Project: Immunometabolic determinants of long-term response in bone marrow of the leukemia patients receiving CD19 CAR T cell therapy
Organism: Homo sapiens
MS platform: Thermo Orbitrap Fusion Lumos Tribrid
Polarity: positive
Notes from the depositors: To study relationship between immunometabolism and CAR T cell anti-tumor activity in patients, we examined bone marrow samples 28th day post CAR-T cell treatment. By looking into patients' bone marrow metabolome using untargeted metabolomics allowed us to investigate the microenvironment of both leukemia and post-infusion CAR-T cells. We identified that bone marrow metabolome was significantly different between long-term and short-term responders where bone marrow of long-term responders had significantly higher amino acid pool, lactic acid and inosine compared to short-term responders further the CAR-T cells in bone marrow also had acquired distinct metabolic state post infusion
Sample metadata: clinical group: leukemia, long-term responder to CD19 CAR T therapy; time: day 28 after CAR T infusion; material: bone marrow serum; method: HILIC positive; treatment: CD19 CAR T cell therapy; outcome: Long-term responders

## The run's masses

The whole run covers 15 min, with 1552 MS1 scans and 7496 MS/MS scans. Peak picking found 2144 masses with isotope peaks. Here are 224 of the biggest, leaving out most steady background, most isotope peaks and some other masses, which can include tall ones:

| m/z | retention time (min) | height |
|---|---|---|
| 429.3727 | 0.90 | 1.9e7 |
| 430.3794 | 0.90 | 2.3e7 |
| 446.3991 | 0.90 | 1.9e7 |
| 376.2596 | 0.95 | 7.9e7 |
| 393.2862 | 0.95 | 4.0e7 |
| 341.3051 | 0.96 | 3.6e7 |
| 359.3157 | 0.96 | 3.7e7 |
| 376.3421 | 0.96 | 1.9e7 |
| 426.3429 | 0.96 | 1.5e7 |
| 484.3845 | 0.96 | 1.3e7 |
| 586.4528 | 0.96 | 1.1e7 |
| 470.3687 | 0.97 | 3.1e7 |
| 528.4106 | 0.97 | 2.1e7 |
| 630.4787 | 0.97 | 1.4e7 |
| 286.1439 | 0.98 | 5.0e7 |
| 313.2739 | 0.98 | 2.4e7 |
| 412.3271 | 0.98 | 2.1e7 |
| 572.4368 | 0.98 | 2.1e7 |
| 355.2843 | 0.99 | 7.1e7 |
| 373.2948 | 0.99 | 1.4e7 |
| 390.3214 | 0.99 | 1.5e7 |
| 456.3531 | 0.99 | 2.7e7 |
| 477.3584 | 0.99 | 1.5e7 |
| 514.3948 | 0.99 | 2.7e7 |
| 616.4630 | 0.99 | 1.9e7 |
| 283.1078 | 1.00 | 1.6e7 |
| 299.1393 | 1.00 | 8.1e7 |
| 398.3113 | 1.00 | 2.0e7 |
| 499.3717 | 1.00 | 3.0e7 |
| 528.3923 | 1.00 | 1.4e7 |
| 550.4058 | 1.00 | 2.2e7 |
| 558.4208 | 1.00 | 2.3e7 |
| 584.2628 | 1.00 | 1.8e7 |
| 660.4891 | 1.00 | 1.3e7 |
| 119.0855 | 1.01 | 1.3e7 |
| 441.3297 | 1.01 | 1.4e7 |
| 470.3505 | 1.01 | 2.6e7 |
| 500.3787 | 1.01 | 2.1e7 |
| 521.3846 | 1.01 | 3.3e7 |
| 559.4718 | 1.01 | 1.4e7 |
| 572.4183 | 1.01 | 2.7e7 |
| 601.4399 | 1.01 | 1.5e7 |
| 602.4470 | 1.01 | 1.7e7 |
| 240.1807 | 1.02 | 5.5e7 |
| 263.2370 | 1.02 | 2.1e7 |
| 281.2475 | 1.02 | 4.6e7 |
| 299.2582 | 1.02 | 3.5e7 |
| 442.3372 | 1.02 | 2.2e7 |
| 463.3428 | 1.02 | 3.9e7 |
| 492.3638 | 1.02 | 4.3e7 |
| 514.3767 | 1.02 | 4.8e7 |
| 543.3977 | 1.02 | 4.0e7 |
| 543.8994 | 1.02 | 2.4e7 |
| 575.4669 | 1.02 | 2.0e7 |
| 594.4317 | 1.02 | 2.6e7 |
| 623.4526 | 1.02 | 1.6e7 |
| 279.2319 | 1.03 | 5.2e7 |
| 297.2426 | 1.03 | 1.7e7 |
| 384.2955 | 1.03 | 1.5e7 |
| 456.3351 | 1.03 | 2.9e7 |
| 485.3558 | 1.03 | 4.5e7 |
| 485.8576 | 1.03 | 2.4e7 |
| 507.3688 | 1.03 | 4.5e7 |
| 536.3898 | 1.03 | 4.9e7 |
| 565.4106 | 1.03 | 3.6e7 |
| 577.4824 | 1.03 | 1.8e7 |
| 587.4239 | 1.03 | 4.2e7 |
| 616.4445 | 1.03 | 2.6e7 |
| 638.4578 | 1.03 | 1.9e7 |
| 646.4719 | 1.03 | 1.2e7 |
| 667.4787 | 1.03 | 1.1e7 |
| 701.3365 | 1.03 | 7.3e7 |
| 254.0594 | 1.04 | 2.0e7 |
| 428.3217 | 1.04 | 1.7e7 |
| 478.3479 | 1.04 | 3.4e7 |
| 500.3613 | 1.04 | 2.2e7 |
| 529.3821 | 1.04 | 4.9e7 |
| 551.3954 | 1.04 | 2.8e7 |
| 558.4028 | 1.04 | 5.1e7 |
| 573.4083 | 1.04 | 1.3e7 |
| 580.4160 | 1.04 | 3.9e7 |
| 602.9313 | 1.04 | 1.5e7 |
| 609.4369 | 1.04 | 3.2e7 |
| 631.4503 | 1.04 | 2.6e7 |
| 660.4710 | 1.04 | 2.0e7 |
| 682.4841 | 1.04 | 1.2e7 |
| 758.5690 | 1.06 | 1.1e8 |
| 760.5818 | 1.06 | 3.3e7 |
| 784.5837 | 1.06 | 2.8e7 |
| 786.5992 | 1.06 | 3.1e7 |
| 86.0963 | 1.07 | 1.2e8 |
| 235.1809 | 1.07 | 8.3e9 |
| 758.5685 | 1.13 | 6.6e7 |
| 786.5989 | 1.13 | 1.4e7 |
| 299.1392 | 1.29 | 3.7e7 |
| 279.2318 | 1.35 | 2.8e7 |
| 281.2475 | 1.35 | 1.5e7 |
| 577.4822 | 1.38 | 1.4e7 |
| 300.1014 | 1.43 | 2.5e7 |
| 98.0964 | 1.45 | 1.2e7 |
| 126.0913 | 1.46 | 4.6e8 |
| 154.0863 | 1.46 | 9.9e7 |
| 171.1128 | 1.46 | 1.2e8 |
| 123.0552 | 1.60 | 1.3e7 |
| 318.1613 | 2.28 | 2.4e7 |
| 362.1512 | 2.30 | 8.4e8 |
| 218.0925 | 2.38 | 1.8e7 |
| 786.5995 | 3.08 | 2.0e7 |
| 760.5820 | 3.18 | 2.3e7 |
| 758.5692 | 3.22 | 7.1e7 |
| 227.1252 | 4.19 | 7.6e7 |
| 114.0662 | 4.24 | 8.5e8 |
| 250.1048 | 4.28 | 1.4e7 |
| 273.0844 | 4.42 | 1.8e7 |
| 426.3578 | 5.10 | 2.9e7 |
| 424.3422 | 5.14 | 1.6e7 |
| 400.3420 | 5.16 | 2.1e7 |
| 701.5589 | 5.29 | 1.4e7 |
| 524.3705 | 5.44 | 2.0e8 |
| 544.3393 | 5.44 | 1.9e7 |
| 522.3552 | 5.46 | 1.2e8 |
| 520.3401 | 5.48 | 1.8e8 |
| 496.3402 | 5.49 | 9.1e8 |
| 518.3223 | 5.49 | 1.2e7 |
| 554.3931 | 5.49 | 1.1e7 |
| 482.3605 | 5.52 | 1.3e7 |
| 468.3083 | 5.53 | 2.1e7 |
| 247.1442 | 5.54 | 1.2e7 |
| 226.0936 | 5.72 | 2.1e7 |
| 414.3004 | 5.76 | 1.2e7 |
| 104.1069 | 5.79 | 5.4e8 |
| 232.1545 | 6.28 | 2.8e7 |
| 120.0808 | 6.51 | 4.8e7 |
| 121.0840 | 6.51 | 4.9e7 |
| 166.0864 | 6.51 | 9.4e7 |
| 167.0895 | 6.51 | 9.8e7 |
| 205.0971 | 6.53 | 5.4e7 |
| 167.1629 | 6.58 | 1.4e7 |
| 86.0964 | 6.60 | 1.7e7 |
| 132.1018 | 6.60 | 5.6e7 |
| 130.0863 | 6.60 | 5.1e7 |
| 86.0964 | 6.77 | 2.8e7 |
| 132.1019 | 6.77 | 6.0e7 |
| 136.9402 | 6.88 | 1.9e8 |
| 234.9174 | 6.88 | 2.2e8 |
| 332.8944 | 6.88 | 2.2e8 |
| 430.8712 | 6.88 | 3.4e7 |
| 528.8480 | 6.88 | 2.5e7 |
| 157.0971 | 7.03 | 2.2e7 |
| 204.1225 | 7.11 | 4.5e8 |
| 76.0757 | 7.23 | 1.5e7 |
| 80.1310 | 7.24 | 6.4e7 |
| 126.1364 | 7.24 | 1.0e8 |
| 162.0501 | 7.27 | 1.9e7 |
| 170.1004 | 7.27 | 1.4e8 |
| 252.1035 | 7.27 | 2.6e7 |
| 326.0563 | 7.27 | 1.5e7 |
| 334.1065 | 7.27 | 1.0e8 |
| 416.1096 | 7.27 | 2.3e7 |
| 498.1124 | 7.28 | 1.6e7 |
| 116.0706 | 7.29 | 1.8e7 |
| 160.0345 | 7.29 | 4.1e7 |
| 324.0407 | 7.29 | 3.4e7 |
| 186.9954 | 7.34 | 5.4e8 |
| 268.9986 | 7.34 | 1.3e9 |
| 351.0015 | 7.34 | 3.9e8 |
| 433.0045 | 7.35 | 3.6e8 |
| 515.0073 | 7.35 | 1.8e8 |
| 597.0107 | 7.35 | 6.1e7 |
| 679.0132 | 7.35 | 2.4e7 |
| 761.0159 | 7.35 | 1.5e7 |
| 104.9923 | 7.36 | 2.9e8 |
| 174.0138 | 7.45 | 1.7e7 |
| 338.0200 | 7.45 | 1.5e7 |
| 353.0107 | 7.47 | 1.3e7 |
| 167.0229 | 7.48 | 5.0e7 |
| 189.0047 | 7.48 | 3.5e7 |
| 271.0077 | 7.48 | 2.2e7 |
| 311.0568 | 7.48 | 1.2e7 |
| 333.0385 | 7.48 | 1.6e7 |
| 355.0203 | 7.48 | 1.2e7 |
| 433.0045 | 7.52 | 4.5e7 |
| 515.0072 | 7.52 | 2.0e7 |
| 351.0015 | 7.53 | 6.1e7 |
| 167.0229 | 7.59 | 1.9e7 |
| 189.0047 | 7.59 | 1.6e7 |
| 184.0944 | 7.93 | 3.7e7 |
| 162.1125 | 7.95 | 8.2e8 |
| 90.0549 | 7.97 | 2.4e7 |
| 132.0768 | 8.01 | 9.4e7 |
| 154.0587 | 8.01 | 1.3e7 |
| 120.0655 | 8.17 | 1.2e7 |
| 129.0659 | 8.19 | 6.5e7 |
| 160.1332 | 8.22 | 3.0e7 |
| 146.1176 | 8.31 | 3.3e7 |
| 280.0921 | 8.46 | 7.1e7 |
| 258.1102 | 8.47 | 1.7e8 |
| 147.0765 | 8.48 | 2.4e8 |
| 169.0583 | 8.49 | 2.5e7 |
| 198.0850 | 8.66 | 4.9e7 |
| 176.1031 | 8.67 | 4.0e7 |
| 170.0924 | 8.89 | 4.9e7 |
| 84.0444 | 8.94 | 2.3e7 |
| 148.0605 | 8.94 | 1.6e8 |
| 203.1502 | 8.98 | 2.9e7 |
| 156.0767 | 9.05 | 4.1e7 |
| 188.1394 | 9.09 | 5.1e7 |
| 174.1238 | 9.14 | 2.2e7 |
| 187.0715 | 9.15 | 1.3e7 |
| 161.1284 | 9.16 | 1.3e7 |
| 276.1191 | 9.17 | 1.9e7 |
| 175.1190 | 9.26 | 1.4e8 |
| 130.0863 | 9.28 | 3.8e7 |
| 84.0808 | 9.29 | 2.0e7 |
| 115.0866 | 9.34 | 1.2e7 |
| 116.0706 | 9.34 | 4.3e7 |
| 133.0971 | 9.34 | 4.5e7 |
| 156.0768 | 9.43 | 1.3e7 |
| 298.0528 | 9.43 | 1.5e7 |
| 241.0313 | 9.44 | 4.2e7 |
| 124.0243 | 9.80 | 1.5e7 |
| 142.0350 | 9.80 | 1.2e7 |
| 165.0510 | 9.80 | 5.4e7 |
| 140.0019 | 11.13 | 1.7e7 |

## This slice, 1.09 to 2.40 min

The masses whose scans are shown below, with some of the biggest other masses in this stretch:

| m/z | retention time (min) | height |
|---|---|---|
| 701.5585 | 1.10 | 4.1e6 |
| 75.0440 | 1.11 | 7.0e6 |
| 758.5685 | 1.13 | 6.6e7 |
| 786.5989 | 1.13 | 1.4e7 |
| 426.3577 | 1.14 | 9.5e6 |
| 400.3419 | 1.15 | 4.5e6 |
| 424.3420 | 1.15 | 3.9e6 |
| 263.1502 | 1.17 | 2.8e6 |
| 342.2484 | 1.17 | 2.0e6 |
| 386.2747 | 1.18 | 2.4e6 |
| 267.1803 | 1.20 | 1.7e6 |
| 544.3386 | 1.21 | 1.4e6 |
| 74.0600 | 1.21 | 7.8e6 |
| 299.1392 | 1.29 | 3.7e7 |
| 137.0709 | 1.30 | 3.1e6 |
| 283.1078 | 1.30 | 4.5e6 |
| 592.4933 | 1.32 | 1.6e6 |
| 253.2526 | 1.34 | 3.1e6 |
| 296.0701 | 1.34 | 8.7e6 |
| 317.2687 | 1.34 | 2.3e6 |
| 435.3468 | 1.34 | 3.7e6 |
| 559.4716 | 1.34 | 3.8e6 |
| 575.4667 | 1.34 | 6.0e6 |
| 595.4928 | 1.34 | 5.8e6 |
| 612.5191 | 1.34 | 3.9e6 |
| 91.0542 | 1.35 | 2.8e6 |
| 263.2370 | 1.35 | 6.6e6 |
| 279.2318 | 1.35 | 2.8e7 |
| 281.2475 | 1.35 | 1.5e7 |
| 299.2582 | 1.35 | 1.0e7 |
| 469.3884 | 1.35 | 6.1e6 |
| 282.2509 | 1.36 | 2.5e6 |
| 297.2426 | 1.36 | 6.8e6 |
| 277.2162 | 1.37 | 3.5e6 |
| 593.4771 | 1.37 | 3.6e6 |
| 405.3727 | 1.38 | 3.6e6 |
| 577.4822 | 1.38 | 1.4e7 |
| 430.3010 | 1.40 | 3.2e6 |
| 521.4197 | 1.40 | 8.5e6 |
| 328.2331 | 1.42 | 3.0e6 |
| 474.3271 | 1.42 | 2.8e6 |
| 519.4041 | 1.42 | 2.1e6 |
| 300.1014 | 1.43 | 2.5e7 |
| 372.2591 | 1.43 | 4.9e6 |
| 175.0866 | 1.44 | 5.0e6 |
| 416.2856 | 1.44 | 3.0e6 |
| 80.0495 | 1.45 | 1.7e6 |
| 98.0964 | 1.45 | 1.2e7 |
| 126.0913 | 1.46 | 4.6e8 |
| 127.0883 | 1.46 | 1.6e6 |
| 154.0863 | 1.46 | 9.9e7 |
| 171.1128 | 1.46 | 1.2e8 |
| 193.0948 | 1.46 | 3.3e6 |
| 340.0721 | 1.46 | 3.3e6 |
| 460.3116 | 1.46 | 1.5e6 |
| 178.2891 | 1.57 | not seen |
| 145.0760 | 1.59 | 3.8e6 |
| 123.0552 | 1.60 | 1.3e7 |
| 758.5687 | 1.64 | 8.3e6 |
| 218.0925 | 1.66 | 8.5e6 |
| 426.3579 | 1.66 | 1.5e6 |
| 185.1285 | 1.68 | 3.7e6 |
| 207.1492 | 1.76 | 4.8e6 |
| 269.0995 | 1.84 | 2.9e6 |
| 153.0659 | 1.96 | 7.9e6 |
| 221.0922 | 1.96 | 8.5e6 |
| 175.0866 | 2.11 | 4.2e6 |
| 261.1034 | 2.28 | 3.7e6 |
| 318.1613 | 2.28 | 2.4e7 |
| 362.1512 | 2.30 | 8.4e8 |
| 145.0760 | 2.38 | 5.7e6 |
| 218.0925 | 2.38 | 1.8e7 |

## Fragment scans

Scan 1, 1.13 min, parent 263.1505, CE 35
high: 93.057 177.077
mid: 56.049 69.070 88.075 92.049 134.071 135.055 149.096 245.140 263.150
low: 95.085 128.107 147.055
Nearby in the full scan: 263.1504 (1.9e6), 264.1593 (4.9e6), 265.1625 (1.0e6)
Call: Likely formula C13H18N4O2 ([M+H]+, ion C13H19N4O2+). Estimated probability 0.95.
Assigned peaks:
- 56.049: C3H6N+
- 69.070: C5H9+
- 88.075: C4H10NO+
- 92.049: C6H6N+
- 93.057: C6H7N+•
- 95.085: C7H11+
- 134.071: C7H8N3+
- 135.055: C7H7N2O+
- 149.096: C10H13O+
- 177.077: C8H9N4O+
- 245.140: C13H17N4O+
- 263.150: C13H19N4O2+ (precursor)

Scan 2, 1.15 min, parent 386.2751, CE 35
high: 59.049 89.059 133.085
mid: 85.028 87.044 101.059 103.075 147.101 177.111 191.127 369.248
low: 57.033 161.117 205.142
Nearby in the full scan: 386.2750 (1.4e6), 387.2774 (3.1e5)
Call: Likely formula C17H36O8 ([M+NH4]+, ion C17H40NO8+). Estimated probability 0.99. Class: Organooxygen compounds.
Assigned peaks:
- 59.049: C3H7O+
- 85.028: C4H5O2+
- 87.044: C4H7O2+
- 89.059: C4H9O2+
- 101.059: C5H9O2+
- 103.075: C5H11O2+
- 133.085: C6H13O3+
- 147.101: C7H15O3+
- 177.111: C8H17O4+
- 191.127: C9H19O4+
- 369.248: C17H37O8+

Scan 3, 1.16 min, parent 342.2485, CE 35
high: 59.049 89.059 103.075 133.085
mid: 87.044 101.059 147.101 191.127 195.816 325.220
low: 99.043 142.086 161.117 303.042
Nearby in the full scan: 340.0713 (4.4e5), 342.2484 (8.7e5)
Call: Likely formula C15H32O7 ([M+NH4]+, ion C15H36NO7+). Estimated probability 0.99.
Possible structures for C15H32O7 [M+NH4]+ (probability):
- CCOCCOCCOCCOCCOCCOCCOC: 0.11
- COCCOCCCOCCOCCOCCOCCOC (in silico): 0.08
- OCCCOCCCOCCCOCCOCCOCCO (in silico): 0.03
- not listed: 0.78
Assigned peaks:
- 59.049: C3H7O+
- 87.044: C4H7O2+
- 89.059: C4H9O2+
- 99.043: C5H7O2+
- 101.059: C5H9O2+
- 103.075: C5H11O2+
- 133.085: C6H13O3+
- 147.101: C7H15O3+
- 161.117: C8H17O3+
- 325.220: C15H33O7+

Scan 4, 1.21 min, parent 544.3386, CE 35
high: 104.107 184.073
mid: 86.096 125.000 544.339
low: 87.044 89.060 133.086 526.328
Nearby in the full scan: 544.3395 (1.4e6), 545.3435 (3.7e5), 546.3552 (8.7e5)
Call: Composition C26H52NNaO7P+; not identified further. Estimated probability 0.95. Class: Glycerophospholipids. This ion alone may not settle the call.
Assigned peaks:
- 86.096: C5H12N+
- 104.107: C5H14NO+
- 544.339: C26H52NNaO7P+ (precursor)

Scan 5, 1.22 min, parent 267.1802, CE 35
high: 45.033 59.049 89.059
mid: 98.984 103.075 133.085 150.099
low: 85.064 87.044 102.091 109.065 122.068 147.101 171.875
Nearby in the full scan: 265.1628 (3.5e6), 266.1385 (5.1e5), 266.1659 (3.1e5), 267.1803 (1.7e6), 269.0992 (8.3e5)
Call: Likely formula C12H26O6 ([M+H]+, ion C12H27O6+). Estimated probability 0.98.
Assigned peaks:
- 45.033: C2H5O+
- 59.049: C3H7O+
- 87.044: C4H7O2+
- 89.059: C4H9O2+
- 103.075: C5H11O2+
- 133.085: C6H13O3+
- 147.101: C7H15O3+

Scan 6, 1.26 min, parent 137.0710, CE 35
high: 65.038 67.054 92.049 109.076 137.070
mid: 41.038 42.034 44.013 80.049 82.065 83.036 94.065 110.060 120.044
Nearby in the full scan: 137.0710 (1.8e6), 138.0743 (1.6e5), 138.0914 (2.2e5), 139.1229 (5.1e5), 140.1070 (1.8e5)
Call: Composition C7H9N2O+; not identified further. Estimated probability 1.00.
Assigned peaks:
- 41.038: C3H5+
- 42.034: C2H4N+
- 44.013: CH2NO+
- 65.038: C5H5+
- 67.054: C5H7+
- 80.049: C5H6N+
- 82.065: C5H8N+
- 92.049: C6H6N+
- 94.065: C6H8N+
- 109.076: C6H9N2+
- 110.060: C6H8NO+
- 120.044: C7H6NO+
- 137.070: C7H9N2O+ (precursor)

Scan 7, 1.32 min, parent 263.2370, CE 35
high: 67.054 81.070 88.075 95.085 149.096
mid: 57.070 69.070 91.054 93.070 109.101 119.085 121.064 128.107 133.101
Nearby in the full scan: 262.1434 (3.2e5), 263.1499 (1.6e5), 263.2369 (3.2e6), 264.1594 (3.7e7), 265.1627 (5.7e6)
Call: Composition C18H31O+; not identified further. May be an in-source fragment. Estimated probability 0.99.
Assigned peaks:
- 57.070: C4H9+
- 67.054: C5H7+
- 69.070: C5H9+
- 81.070: C6H9+
- 91.054: C7H7+
- 93.070: C7H9+
- 95.085: C7H11+
- 109.101: C8H13+
- 119.085: C9H11+
- 121.064: C8H9O+
- 133.101: C10H13+
- 149.096: C10H13O+

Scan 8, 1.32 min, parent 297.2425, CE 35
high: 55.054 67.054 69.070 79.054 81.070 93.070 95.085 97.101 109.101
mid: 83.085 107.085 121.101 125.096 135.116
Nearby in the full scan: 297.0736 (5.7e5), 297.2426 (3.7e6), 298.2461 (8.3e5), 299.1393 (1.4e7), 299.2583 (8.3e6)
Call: Composition C18H33O3+; not identified further. Estimated probability 1.00.
Assigned peaks:
- 55.054: C4H7+
- 67.054: C5H7+
- 69.070: C5H9+
- 79.054: C6H7+
- 81.070: C6H9+
- 83.085: C6H11+
- 93.070: C7H9+
- 95.085: C7H11+
- 97.101: C7H13+
- 107.085: C8H11+
- 109.101: C8H13+
- 121.101: C9H13+
- 125.096: C8H13O+
- 135.116: C10H15+

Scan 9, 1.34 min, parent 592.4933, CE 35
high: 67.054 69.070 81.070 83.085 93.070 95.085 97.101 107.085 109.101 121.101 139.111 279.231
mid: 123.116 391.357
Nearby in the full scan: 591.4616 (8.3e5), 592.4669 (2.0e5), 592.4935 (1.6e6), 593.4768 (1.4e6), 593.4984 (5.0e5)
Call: Likely formula C36H62O5 ([M+NH4]+, ion C36H66NO5+). Estimated probability 0.75.
Assigned peaks:
- 67.054: C5H7+
- 69.070: C5H9+
- 81.070: C6H9+
- 83.085: C6H11+
- 93.070: C7H9+
- 95.085: C7H11+
- 97.101: C7H13+
- 107.085: C8H11+
- 109.101: C8H13+
- 121.101: C9H13+
- 123.116: C9H15+
- 139.111: C9H15O+
- 279.231: C18H31O2+
- 391.357: C26H47O2+

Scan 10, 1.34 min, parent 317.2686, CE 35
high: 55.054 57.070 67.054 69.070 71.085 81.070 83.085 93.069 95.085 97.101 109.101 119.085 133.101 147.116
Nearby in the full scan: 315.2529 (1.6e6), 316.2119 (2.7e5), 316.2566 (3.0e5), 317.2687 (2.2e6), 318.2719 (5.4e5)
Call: [M+H]+ of C18H36O4. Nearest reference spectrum 9,10-Dihydroxystearic acid, CCCCCCCCC(O)C(O)CCCCCCCC(=O)O; the fit is partial, so an isomer is as likely. Shorthand FA 18:0;O2. Chain, branch and double-bond positions are not determined.
Assigned peaks:
- 55.054: C4H7+
- 57.070: C4H9+
- 67.054: C5H7+
- 69.070: C5H9+
- 71.085: C5H11+
- 81.070: C6H9+
- 83.085: C6H11+
- 95.085: C7H11+
- 97.101: C7H13+
- 109.101: C8H13+

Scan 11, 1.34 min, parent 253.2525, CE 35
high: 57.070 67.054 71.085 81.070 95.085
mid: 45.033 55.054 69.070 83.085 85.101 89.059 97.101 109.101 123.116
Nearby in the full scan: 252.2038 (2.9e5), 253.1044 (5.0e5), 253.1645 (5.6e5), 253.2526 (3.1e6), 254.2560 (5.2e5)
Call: Composition C17H33O+; not identified further. Estimated probability 1.00.
Assigned peaks:
- 45.033: C2H5O+
- 55.054: C4H7+
- 57.070: C4H9+
- 67.054: C5H7+
- 69.070: C5H9+
- 71.085: C5H11+
- 81.070: C6H9+
- 83.085: C6H11+
- 85.101: C6H13+
- 95.085: C7H11+
- 97.101: C7H13+
- 109.101: C8H13+
- 123.116: C9H15+

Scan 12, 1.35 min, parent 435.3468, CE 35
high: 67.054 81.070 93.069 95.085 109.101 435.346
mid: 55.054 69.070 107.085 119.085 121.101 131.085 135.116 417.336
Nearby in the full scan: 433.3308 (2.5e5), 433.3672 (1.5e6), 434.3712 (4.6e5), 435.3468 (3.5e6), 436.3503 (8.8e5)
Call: Composition C27H47O4+; not identified further. Estimated probability 0.97.
Assigned peaks:
- 55.054: C4H7+
- 67.054: C5H7+
- 69.070: C5H9+
- 81.070: C6H9+
- 93.069: C7H9+
- 95.085: C7H11+
- 107.085: C8H11+
- 109.101: C8H13+
- 119.085: C9H11+
- 121.101: C9H13+
- 131.085: C10H11+
- 135.116: C10H15+
- 417.336: C27H45O3+
- 435.346: C27H47O4+ (precursor)

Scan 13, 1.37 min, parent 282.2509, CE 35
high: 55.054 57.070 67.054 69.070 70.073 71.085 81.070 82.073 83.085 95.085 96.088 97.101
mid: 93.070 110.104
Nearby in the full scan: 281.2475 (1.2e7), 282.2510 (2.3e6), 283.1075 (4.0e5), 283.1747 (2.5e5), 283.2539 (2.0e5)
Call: Composition C18H33O2+; not identified further. What was isolated is the M+1 isotope of that ion. Estimated probability 0.98.

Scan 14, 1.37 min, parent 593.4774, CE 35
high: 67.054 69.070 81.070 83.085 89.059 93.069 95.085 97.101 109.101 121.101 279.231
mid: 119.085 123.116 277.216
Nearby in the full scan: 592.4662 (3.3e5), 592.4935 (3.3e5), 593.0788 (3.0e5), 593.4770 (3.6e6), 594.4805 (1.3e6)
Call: Elutes with scan 8, and the two masses fit one molecule, C18H32O3, as [M+H]+ there and [2M+H]+ here. That would make the ion C36H65O6+.
Assigned peaks:
- 67.054: C5H7+
- 69.070: C5H9+
- 81.070: C6H9+
- 83.085: C6H11+
- 93.069: C7H9+
- 95.085: C7H11+
- 97.101: C7H13+
- 109.101: C8H13+
- 119.085: C9H11+
- 121.101: C9H13+
- 123.116: C9H15+
- 277.216: C18H29O2+
- 279.231: C18H31O2+

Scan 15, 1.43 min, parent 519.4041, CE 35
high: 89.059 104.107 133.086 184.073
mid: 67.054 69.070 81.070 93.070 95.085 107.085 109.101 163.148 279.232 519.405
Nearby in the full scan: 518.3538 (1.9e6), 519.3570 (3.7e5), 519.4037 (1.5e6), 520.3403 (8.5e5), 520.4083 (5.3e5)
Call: Low-mass fragments fit 163.148 C12H19+, 133.086 C6H13O3+, 109.101 C8H13+, 107.085 C8H11+, 104.107 C5H14NO+, 95.085 C7H11+, 93.070 C7H9+, 89.059 C4H9O2+, 81.070 C6H9+, 69.070 C5H9+, 67.054 C5H7+. Often a marker: 133.086 (polyethylene glycol unit), 104.107 (choline), 89.059 (polyethylene glycol unit); isomers are possible. Formula: undetermined. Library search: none.

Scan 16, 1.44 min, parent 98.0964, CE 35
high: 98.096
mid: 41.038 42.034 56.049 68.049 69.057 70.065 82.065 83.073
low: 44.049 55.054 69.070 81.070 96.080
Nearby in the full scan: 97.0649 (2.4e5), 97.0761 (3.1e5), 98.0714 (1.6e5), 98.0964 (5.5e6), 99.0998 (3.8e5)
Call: Composition C6H12N+; not identified further. This scan alone may not settle the call. Estimated probability 0.97.
Assigned peaks:
- 41.038: C3H5+
- 42.034: C2H4N+
- 44.049: C2H6N+
- 55.054: C4H7+
- 56.049: C3H6N+
- 68.049: C4H6N+
- 69.070: C5H9+
- 70.065: C4H8N+
- 81.070: C6H9+
- 82.065: C5H8N+
- 98.096: C6H12N+ (precursor)

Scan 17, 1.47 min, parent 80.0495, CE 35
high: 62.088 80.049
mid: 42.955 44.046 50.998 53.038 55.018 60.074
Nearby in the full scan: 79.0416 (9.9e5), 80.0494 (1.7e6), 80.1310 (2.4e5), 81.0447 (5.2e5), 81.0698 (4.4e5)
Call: Composition C5H6N+; not identified further. May be an in-source fragment. Much of the strong signal is not assigned to this ion.

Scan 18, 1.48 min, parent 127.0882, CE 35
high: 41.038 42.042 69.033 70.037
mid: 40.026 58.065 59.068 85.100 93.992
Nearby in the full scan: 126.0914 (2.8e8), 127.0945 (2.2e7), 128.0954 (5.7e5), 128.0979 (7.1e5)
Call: Low-mass fragments fit 69.033 C4H5O+, 58.065 C3H8N+, 41.038 C3H5+. Formula: undetermined. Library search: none. The spectrum may be mixed.

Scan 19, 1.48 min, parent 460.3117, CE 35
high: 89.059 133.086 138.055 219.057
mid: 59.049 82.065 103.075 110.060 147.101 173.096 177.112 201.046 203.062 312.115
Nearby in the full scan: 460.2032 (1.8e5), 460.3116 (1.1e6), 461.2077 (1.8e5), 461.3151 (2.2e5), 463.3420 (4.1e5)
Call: Ion formula probably C20H46NO10+. This spectrum alone may not be enough to confirm it. Estimated probability 0.71.
Assigned peaks:
- 59.049: C3H7O+
- 89.059: C4H9O2+
- 103.075: C5H11O2+
- 133.086: C6H13O3+
- 147.101: C7H15O3+
- 173.096: C12H13O+
- 177.112: C8H17O4+

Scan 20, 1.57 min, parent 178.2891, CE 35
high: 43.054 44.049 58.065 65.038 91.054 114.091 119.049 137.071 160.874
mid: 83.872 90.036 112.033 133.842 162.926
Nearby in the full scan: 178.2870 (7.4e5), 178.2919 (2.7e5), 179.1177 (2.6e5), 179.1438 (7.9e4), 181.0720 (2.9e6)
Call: Formula: undetermined. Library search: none.

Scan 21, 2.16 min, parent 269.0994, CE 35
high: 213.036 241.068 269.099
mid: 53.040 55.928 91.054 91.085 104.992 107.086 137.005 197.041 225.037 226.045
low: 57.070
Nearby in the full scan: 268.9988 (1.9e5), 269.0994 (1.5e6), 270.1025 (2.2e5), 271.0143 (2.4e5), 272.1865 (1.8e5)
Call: [M+H]+ of C17H16OS; probably 2,4-Diethyl-thioxanthen-9-one, CCc1cc(CC)c2sc3ccccc3c(=O)c2c1 or a near isomer. Estimated probability 0.90.
Possible structures for C17H16OS [M+H]+ (probability):
- 2,4-Diethyl-thioxanthen-9-one, CCc1cc(CC)c2sc3ccccc3c(=O)c2c1: 0.45
- not listed: 0.55
Assigned peaks:
- 57.070: C4H9+
- 91.054: C7H7+
- 107.086: C8H11+
- 137.005: C7H5OS+
- 197.041: C13H9S+
- 213.036: C13H9OS+
- 225.037: C14H9OS+
- 226.045: C14H10OS+•
- 241.068: C15H13OS+
- 269.099: C17H17OS+ (precursor)

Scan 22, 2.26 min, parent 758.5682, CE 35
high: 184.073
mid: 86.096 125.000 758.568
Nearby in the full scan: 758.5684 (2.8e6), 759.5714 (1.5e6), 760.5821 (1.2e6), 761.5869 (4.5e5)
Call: Lipid PC 34:2 (C42H80NO8P, [M+H]+); chains and positions are not fixed. Estimated probability 0.97.
Assigned peaks:
- 86.096: C5H12N+
- 125.000: C2H6O4P+
- 184.073: C5H15NO4P+
- 758.568: C42H81NO8P+ (precursor)

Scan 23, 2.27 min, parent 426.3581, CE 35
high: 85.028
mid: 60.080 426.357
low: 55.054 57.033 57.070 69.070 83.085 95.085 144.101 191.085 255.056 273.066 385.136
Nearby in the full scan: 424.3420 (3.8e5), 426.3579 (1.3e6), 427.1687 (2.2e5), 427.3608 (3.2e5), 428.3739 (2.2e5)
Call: Composition C25H48NO4+; not identified further. Estimated probability 1.00. Class: Fatty Acyls.
Assigned peaks:
- 60.080: C3H10N+
- 85.028: C4H5O2+
- 426.357: C25H48NO4+ (precursor)

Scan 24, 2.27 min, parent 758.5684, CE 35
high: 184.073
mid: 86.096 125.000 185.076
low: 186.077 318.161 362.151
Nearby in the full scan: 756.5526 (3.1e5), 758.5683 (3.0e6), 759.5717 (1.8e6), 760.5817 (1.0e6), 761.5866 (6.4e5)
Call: Fragments are those of a phosphatidylcholine. Mass fits PC 34:2, C42H80NO8P, as [M+H]+.
Assigned peaks:
- 86.096: C5H12N+
- 125.000: C2H6O4P+
- 184.073: C5H15NO4P+

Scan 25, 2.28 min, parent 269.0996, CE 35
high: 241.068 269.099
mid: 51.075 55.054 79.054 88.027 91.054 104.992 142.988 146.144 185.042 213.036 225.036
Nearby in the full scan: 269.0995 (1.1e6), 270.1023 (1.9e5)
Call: Tentatively 2,4-Diethyl-thioxanthen-9-one, CCc1cc(CC)c2sc3ccccc3c(=O)c2c1 (C17H16OS, [M+H]+). Estimated probability 0.66.
Possible structures for C17H16OS [M+H]+ (probability):
- 2,4-Diethyl-thioxanthen-9-one, CCc1cc(CC)c2sc3ccccc3c(=O)c2c1: 0.66
- not listed: 0.34
Assigned peaks:
- 55.054: C4H7+
- 79.054: C6H7+
- 91.054: C7H7+
- 185.042: C12H9S+
- 213.036: C13H9OS+
- 225.036: C14H9OS+
- 241.068: C15H13OS+
- 269.099: C17H17OS+ (precursor)

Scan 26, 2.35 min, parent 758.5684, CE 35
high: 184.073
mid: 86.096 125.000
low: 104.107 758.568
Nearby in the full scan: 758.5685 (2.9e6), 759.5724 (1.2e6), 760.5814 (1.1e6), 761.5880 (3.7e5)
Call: Lipid PC 34:2 (C42H80NO8P, [M+H]+); chains and positions are not fixed. Estimated probability 0.98.
Assigned peaks:
- 86.096: C5H12N+
- 125.000: C2H6O4P+
- 184.073: C5H15NO4P+
- 758.568: C42H81NO8P+ (precursor)

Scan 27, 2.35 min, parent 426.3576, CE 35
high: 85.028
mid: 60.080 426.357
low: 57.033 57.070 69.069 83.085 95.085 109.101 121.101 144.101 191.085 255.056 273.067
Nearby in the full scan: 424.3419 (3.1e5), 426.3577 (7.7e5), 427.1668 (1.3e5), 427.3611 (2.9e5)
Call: Composition C25H48NO4+; not identified further. Estimated probability 1.00. Class: Fatty Acyls.
Assigned peaks:
- 60.080: C3H10N+
- 85.028: C4H5O2+
- 426.357: C25H48NO4+ (precursor)

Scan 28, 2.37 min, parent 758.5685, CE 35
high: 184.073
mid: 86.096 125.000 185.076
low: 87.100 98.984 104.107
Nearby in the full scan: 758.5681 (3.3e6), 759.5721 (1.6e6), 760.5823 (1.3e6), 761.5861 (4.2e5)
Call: [M+H]+ of PC 34:2, C42H80NO8P (rule-based lipid annotation).
Assigned peaks:
- 86.096: C5H12N+
- 125.000: C2H6O4P+
- 184.073: C5H15NO4P+

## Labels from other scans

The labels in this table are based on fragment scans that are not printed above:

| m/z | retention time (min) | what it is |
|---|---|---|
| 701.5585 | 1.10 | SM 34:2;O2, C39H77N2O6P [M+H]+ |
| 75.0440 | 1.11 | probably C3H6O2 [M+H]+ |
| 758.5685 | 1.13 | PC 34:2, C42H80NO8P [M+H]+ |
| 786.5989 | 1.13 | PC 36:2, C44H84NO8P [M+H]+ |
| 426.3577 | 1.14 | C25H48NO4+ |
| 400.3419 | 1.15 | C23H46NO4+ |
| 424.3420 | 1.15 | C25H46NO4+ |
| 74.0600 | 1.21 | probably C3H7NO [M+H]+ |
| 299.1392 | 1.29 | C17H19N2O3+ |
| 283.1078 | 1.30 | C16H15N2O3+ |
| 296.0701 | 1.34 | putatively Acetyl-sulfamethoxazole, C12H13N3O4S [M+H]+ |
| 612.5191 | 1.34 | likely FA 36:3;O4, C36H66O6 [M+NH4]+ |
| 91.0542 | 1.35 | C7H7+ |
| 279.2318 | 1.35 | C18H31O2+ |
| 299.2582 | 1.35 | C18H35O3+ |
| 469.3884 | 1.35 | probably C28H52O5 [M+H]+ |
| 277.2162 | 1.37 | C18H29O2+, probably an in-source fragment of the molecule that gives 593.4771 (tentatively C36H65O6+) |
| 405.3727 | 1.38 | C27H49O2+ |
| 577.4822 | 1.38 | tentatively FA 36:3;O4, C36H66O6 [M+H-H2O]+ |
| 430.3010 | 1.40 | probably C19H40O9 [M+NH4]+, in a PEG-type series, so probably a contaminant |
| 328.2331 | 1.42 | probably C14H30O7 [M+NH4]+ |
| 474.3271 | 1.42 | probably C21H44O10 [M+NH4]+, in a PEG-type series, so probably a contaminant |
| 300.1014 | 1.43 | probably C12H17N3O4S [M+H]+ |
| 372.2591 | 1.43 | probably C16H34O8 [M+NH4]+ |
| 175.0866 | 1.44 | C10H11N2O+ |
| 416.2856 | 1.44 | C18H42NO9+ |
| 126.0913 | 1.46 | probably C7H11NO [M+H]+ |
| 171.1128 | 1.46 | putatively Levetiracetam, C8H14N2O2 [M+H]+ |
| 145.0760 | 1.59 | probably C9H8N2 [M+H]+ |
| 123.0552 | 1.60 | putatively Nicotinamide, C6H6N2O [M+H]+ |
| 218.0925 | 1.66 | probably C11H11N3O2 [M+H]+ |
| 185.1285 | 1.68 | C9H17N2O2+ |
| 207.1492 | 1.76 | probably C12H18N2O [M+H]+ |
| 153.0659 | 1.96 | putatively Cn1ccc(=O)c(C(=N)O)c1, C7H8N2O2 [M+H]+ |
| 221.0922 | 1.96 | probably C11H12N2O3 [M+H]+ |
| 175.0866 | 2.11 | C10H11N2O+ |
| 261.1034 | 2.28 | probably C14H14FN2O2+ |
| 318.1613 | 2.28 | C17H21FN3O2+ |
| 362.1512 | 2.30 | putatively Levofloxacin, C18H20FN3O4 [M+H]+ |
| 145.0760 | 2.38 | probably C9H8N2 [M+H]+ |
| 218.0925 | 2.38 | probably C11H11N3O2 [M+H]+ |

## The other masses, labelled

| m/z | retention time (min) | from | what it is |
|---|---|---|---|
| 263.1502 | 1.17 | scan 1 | probably C13H18N4O2 [M+H]+ |
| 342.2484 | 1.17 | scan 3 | probably C15H32O7 [M+NH4]+, in a PEG-type series, so probably a contaminant |
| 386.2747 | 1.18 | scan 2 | probably C17H36O8 [M+NH4]+, in a PEG-type series, so probably a contaminant |
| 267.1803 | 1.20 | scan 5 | probably C12H26O6 [M+H]+ |
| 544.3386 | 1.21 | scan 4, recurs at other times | probably C26H52NNaO7P+ (perhaps background, or a peak's tail) |
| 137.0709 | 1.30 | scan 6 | C7H9N2O+ |
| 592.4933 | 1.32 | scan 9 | probably C36H62O5 [M+NH4]+ |
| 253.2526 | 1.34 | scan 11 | C17H33O+ |
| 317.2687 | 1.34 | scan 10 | tentatively 9,10-Dihydroxystearic acid or an isomer, C18H36O4 [M+H]+ |
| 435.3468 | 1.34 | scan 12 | C27H47O4+ |
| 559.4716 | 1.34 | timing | probably [M+H-2H2O]+ of the molecule that gives 612.5191 (likely FA 36:3;O4) |
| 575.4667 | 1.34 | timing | probably [M+H]+ of the molecule that gives 592.4933 (C36H62O5) |
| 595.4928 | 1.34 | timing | probably [M+H]+ of the molecule that gives 612.5191 (likely FA 36:3;O4) |
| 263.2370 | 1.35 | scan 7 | C18H31O+ |
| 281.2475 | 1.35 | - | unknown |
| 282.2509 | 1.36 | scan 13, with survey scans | probably an isotope peak of 281.2475 |
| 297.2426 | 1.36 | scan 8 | C18H33O3+ |
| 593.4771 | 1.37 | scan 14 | tentatively C36H65O6+ |
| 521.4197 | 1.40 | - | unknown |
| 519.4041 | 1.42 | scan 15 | unknown |
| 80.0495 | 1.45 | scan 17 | probably C5H6N+ (the spectrum may be mixed) |
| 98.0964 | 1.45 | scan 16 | probably C6H12N+ |
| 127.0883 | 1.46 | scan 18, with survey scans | probably an isotope peak of 126.0913 |
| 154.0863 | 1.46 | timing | probably [M+H-NH3]+ of the molecule that gives 171.1128 (putatively Levetiracetam) |
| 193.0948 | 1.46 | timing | probably [M+Na]+ of the molecule that gives 171.1128 (putatively Levetiracetam) |
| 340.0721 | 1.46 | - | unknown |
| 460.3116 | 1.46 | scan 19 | tentatively C20H46NO10+ |
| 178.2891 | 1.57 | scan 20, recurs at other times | unknown (perhaps background, or a peak's tail) |
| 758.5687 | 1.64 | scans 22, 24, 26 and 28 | PC 34:2, C42H80NO8P [M+H]+ |
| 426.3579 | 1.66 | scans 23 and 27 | C25H48NO4+ |
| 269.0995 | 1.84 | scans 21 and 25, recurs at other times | likely 2,4-Diethyl-thioxanthen-9-one or an isomer, C17H16OS [M+H]+, usually a lab contaminant (perhaps background, or a peak's tail) |

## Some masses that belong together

- At 1.32 min, 2 masses probably come from one molecule, C36H62O5: 592.4933 [M+NH4]+ and 575.4667 [M+H]+.
- At 1.34 min, 3 masses probably come from one molecule, likely FA 36:3;O4 (C36H66O6): 612.5191 [M+NH4]+, 595.4928 [M+H]+ and 559.4716 [M+H-2H2O]+.
- At 1.46 min, 3 masses probably come from one molecule, putatively Levetiracetam (C8H14N2O2): 171.1128 [M+H]+, 193.0948 [M+Na]+ and 154.0863 [M+H-NH3]+.